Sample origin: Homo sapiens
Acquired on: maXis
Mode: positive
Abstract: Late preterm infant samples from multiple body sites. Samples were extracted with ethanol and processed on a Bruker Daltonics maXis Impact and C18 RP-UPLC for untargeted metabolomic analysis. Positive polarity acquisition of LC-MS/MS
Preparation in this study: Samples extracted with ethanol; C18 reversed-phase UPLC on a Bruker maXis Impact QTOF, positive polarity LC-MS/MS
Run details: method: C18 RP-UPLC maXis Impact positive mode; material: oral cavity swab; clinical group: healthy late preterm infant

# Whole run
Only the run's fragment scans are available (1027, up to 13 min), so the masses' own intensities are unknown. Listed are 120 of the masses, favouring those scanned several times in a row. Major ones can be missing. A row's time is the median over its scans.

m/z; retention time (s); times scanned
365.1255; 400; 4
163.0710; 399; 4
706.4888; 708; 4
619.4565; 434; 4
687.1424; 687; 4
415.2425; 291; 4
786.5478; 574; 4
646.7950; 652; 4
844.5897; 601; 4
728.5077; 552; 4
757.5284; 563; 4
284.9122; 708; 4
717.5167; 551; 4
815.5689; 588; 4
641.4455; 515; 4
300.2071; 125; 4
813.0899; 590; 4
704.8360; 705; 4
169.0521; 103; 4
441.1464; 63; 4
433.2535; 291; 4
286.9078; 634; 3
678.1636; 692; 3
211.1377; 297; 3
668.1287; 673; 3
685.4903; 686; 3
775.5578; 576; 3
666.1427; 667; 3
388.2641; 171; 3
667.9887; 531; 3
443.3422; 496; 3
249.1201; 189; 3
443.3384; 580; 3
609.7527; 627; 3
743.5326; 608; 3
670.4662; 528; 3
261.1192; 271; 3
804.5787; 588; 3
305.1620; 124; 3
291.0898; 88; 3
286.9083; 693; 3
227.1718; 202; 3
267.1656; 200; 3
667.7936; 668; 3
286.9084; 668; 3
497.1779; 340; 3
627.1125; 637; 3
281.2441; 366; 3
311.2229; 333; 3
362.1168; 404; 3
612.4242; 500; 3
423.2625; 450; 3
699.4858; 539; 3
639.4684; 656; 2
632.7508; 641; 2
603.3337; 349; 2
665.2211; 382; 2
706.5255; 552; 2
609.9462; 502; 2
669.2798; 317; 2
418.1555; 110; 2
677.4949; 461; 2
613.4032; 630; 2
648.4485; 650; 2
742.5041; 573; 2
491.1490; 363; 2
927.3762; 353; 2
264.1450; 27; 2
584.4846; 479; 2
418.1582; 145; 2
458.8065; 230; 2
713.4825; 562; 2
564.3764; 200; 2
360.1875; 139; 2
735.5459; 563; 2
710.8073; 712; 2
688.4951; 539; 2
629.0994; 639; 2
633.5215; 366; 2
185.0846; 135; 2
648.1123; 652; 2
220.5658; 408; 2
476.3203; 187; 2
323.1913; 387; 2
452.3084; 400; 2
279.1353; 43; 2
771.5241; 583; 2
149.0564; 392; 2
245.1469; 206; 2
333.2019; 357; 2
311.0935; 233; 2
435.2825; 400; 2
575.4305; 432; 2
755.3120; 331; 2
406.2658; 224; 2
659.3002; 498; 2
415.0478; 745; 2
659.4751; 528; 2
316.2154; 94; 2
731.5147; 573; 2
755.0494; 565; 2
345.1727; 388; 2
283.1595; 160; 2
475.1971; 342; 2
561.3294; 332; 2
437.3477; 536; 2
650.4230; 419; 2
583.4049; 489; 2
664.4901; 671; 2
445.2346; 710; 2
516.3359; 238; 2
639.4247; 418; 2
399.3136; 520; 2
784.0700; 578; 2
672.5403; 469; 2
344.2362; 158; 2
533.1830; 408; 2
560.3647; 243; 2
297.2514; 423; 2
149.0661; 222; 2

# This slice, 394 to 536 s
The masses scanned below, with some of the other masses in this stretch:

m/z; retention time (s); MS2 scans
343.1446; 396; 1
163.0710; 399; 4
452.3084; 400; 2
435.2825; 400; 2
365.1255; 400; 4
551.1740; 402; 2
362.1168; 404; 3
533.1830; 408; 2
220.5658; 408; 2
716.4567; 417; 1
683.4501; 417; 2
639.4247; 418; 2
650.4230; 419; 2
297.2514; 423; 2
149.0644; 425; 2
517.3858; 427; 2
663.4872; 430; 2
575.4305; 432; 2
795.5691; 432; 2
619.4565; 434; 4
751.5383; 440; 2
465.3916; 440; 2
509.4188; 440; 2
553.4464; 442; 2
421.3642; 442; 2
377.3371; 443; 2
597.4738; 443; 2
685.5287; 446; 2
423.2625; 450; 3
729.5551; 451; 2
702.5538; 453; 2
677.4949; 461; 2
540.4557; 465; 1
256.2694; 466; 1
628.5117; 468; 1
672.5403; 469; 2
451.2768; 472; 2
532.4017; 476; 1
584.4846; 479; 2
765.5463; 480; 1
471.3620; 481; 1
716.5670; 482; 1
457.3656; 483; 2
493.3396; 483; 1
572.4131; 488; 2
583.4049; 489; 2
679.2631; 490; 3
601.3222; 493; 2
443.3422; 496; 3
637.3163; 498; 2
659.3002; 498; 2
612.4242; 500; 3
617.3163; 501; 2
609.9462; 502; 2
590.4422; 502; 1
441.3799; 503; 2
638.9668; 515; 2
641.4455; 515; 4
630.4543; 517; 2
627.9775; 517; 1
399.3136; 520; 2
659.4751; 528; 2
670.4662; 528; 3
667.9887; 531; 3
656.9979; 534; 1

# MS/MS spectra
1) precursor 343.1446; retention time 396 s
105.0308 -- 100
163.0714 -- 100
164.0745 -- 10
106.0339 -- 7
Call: Formula candidates: C14H23N4O4S+, score 0.11.

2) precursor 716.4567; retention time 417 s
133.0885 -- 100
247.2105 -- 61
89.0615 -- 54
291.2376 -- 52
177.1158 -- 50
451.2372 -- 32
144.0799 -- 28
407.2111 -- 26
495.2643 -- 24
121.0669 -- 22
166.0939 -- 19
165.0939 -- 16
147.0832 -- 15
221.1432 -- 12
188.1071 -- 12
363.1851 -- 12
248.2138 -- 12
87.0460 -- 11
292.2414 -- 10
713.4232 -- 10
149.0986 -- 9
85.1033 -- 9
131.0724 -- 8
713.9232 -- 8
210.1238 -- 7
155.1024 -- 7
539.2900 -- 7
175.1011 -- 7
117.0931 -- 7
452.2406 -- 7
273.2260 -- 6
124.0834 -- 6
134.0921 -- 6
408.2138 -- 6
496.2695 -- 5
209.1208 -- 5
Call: By mass alone: 117.0931 C6H13O2+, 89.0615 C4H9O2+, 87.0460 C4H7O2+. Possible markers: 89.0615 (polyethylene glycol unit).

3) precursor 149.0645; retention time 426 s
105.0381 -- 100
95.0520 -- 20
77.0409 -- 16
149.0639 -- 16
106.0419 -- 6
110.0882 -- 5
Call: Formula candidates: C6H13O2S+, score 0.12.

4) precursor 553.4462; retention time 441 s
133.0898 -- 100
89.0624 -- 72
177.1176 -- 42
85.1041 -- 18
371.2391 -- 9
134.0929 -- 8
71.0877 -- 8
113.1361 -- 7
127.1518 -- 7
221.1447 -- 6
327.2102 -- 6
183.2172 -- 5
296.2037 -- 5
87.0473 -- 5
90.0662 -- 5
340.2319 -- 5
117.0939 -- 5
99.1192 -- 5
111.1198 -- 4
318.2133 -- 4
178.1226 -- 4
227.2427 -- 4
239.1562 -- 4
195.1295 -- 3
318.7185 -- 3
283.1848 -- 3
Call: Ion formula probably C28H61N2O8+. Another ion of the same compound would help confirm this. Much of the strong signal is not assigned to this ion.

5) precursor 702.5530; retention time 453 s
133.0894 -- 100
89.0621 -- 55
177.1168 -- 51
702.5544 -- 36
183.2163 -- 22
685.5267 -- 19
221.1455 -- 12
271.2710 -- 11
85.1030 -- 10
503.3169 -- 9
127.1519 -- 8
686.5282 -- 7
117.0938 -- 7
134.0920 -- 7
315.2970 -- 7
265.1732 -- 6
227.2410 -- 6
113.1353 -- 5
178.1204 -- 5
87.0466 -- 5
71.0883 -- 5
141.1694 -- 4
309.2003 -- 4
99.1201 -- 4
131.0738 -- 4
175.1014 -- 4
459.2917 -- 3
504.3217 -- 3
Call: Neutral losses: NH3 to 685.5267. By mass alone: 85.1030 C6H13+.

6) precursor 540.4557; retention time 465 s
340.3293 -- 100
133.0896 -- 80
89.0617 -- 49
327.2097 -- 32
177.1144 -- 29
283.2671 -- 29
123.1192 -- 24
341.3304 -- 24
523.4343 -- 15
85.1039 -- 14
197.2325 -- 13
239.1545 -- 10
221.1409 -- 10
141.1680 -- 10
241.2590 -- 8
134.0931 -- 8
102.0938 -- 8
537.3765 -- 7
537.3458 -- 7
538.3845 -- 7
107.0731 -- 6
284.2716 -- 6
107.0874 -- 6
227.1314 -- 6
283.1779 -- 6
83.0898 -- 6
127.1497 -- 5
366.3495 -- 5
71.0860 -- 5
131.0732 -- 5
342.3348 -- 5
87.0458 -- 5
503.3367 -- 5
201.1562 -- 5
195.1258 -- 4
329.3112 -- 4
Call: Ion formula probably C29H58N5O4+. The call may need more than this one scan.
Peak assignments:
  m/z 71.0860 C5H11+
  m/z 87.0458 C4H7O2+
  m/z 107.0874 C8H11+
  m/z 127.1497 C9H19+
  m/z 227.1314 C13H15N4+
  m/z 239.1545 C16H19N2+
  m/z 340.3293 C20H42N3O+
  m/z 366.3495 C22H44N3O+

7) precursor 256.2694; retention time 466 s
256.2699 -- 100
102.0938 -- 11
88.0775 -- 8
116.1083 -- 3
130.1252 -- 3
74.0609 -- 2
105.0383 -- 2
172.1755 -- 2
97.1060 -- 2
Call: Unknown.

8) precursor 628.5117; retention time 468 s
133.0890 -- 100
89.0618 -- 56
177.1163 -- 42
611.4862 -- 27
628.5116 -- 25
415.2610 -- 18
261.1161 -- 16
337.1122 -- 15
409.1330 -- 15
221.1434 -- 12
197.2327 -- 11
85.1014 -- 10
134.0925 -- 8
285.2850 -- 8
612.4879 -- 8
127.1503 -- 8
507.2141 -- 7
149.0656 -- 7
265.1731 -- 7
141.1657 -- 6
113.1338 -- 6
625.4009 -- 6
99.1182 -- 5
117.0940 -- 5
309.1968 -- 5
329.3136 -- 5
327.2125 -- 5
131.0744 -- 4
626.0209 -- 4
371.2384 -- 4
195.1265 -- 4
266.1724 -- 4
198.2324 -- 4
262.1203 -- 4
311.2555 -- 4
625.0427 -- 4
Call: Neutral losses: NH3 to 611.4862. By mass alone: 141.1657 C10H21+, 113.1338 C8H17+, 99.1182 C7H15+, 85.1014 C6H13+.

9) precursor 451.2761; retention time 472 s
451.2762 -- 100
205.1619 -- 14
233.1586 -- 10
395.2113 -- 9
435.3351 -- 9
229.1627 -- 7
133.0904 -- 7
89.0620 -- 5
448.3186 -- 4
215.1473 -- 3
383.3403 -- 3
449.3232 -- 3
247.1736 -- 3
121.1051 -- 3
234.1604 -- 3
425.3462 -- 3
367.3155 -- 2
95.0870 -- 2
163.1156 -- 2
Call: Neutral losses: C4H8 to 395.2113. By mass alone: 95.0870 C7H11+.

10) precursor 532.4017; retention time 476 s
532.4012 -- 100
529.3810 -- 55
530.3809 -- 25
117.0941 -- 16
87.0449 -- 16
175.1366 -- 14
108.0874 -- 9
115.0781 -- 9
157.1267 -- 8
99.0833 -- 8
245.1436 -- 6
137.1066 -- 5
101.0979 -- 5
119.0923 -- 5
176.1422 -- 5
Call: By mass alone: 101.0979 C6H13O+, 87.0449 C4H7O2+.

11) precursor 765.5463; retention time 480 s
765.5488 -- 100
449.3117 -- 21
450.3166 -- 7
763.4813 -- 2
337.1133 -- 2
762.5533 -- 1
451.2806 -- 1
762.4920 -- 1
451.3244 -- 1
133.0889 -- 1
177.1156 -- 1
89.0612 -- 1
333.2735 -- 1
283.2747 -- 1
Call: Ion formula probably C42H79NaO8P+. Another ion of the same compound would help confirm this.

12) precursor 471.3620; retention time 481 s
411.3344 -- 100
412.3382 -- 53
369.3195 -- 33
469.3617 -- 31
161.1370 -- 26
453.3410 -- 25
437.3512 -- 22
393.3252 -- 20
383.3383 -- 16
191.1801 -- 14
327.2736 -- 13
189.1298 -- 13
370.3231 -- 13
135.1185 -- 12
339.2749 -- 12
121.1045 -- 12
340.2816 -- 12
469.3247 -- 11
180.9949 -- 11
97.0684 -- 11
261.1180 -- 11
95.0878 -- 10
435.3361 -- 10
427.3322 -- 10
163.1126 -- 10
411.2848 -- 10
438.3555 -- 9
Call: Ion formula probably C29H47N2O3+. A better scan would help confirm this.
Peak assignments:
  m/z 135.1185 C10H15+
  m/z 163.1126 C11H15O+
  m/z 189.1298 C13H17O+
  m/z 191.1801 C14H23+
  m/z 340.2816 C20H38NO3+
  m/z 369.3195 C26H41O+
  m/z 393.3252 C27H41N2+ (C2H6O3 lost)
  m/z 411.3344 C27H43N2O+ (C2H4O2 lost)
  m/z 427.3322 C27H43N2O2+ (C2H4O lost)
  m/z 435.3361 C29H43N2O+ (2 H2O lost)

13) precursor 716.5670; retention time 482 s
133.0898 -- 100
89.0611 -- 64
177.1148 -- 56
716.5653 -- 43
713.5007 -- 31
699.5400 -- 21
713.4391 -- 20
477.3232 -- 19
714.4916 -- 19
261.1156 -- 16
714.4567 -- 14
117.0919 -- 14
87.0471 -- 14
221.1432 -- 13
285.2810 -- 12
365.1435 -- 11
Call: Ion formula probably C40H78NO9+. A better scan would help confirm this.
Peak assignments:
  m/z 117.0919 C6H13O2+
  m/z 285.2810 C18H37O2+
  m/z 699.5400 C40H75O9+ (NH3 lost)
  m/z 716.5653 C40H78NO9+ precursor

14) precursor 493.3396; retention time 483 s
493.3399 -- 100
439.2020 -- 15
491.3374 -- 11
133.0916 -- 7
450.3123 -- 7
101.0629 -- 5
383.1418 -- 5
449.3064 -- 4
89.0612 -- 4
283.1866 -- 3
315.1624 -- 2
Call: Ion formula probably C29H46N2NaO3+. Another ion of the same compound would help confirm this.

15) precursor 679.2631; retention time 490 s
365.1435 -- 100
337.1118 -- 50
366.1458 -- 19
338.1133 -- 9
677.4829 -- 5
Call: Formula candidates: C33H43O15+, score 0.34.

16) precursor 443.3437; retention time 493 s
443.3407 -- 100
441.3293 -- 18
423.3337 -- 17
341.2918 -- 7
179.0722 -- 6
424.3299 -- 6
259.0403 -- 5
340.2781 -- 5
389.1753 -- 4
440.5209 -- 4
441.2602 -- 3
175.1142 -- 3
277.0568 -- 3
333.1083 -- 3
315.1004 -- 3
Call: Ion formula probably C29H45O3+. What was isolated is the M+2 isotope of that ion.

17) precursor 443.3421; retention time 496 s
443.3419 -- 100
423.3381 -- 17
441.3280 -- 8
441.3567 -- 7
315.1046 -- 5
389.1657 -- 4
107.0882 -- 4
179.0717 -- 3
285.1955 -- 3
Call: Ion formula probably C28H44FN2O+.
Chance of each structure for C28H43FN2O [M+H]+:
  5-decyl-2-[4-(2-fluorooctoxy)phenyl]pyrimidine, CCCCCCCCCCc1cnc(-c2ccc(OCC(F)CCCCCC)cc2)nc1 0.39
  other 0.61
Peak assignments:
  m/z 107.0882 C5H12FO+
  m/z 285.1955 C18H25N2O+
  m/z 423.3381 C28H43N2O+ (HF lost)
  m/z 443.3419 C28H44FN2O+ precursor

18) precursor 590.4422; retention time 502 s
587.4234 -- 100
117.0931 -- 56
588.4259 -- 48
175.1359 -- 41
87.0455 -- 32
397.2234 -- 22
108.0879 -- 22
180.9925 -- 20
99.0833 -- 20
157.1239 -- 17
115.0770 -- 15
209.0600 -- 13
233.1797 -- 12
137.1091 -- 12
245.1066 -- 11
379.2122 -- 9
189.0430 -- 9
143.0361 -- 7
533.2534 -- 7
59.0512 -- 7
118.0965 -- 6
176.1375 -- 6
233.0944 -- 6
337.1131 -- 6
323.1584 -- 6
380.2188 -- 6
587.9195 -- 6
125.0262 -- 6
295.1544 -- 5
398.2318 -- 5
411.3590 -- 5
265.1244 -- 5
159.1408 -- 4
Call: By mass alone: 137.1091 C8H13N2+, 117.0931 C6H13O2+, 87.0455 C4H7O2+.

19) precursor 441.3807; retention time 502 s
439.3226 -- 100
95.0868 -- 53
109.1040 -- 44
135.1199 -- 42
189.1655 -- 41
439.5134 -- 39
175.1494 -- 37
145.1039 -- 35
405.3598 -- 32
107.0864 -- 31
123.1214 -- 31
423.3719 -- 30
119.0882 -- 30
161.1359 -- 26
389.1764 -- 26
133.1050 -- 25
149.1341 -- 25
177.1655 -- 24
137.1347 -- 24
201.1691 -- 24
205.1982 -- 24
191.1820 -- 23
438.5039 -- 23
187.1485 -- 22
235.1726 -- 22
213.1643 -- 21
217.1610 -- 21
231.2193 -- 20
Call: Neutral losses: H2O to 423.3719, 2 H2O to 405.3598. By mass alone: 149.1341 C11H17+, 107.0864 C8H11+, 95.0868 C7H11+.

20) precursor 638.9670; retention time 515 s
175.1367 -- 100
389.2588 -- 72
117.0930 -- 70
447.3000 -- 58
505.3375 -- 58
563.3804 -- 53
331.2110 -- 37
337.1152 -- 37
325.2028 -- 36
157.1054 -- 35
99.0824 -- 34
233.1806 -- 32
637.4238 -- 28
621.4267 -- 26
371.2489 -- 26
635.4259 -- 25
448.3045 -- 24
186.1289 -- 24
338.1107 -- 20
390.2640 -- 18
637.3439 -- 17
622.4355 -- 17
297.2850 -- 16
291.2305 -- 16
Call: By mass alone: 117.0930 C6H13O2+, 99.0824 C6H11O+.

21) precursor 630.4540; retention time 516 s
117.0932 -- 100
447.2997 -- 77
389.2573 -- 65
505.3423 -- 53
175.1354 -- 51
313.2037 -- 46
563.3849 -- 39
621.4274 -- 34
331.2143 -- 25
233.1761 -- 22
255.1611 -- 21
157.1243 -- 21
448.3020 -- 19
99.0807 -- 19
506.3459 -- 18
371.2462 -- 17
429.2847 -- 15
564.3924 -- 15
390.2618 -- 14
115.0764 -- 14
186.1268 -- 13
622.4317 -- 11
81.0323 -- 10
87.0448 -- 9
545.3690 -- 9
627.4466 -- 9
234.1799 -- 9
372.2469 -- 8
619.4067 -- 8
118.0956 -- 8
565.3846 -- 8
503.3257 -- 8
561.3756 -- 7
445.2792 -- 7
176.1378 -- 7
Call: Ion formula probably C32H65NNaO9+. Another ion of the same compound would help confirm this.
Peak assignments:
  m/z 87.0448 C4H7O2+
  m/z 99.0807 C6H11O+
  m/z 115.0764 C6H11O2+
  m/z 157.1243 C9H17O2+
  m/z 233.1761 C12H25O4+
  m/z 255.1611 C14H23O4+
  m/z 313.2037 C17H29O5+
  m/z 331.2143 C17H31O6+
  m/z 389.2573 C20H37O7+
  m/z 429.2847 C21H42NaO7+
  m/z 445.2792 C21H42NaO8+
  m/z 447.2997 C23H43O8+
  m/z 503.3257 C24H48NaO9+
  m/z 505.3423 C26H49O9+
  m/z 545.3690 C27H54NaO9+ (C5H11N lost)

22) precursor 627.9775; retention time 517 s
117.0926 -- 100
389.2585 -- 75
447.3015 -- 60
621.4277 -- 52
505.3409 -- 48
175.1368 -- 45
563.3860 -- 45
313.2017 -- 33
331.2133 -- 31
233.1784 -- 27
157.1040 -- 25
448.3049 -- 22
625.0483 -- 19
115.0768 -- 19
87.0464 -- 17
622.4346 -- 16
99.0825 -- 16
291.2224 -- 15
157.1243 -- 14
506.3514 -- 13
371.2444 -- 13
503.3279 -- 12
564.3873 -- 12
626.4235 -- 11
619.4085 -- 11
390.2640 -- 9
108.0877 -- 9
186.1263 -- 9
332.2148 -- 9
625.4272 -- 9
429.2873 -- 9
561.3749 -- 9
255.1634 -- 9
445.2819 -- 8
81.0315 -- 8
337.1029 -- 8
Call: By mass alone: 157.1243 C9H17O2+, 99.0825 C6H11O+.

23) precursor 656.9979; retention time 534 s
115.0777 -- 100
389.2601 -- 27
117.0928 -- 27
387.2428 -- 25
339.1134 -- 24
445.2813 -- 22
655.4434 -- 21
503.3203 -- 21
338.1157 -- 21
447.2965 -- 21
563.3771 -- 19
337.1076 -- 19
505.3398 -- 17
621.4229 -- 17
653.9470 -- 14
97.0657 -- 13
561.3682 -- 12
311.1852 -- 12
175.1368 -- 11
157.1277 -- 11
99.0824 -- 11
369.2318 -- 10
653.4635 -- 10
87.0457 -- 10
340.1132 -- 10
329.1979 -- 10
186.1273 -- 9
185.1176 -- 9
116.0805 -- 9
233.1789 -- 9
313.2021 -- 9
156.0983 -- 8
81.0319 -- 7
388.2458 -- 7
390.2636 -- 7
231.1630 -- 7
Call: By mass alone: 117.0928 C6H13O2+, 99.0824 C6H11O+, 87.0457 C4H7O2+.

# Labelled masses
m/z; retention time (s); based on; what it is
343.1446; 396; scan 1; unknown
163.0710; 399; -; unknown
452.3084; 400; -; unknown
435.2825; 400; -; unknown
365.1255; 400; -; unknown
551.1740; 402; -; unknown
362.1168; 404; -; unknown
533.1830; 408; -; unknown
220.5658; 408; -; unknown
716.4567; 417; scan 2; unknown
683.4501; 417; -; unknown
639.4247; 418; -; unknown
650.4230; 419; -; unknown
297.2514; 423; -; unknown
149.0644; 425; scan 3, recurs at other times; unknown (perhaps background, or a peak's tail)
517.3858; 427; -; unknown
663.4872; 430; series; likely a PEG-type polymer or detergent, one of a series with steps of C2H4O
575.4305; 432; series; likely a PEG-type polymer or detergent, one of a series with steps of C2H4O
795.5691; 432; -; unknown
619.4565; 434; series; likely a PEG-type polymer or detergent, one of a series with steps of C2H4O
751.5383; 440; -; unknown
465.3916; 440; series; likely a PEG-type polymer or detergent, one of a series with steps of C2H4O
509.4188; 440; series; likely a PEG-type polymer or detergent, one of a series with steps of C2H4O
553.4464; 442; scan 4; tentatively C28H61N2O8+ (the spectrum may be mixed)
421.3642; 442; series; likely a PEG-type polymer or detergent, one of a series with steps of C2H4O
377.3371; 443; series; likely a PEG-type polymer or detergent, one of a series with steps of C2H4O
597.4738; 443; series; likely a PEG-type polymer or detergent, one of a series with steps of C2H4O
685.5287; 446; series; likely a PEG-type polymer or detergent, one of a series with steps of C2H4O
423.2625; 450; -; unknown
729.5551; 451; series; likely a PEG-type polymer or detergent, one of a series with steps of C2H4O
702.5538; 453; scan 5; unknown
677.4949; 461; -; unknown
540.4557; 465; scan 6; tentatively C29H58N5O4+
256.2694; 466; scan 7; unknown
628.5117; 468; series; likely a PEG-type polymer or detergent, one of a series with steps of C2H4O
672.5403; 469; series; likely a PEG-type polymer or detergent, one of a series with steps of C2H4O
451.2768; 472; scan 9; unknown
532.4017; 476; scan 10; unknown
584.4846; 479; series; likely a PEG-type polymer or detergent, one of a series with steps of C2H4O
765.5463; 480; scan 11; tentatively C42H79NaO8P+
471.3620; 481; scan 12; tentatively C29H47N2O3+
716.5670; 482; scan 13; tentatively C40H78NO9+, in a PEG-type series, so probably a contaminant
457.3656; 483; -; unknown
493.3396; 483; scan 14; tentatively C29H46N2NaO3+
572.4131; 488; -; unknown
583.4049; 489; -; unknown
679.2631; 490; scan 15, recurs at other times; unknown (perhaps background, or a peak's tail)
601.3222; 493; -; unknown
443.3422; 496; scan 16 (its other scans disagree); perhaps an isotope peak of C29H45O3+
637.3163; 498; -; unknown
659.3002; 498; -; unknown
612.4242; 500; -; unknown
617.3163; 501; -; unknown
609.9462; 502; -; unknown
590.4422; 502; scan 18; unknown
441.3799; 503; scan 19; unknown
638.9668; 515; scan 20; unknown
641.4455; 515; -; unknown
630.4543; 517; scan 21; tentatively C32H65NNaO9+
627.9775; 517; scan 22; unknown
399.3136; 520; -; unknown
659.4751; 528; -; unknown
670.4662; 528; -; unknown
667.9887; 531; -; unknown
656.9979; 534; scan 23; unknown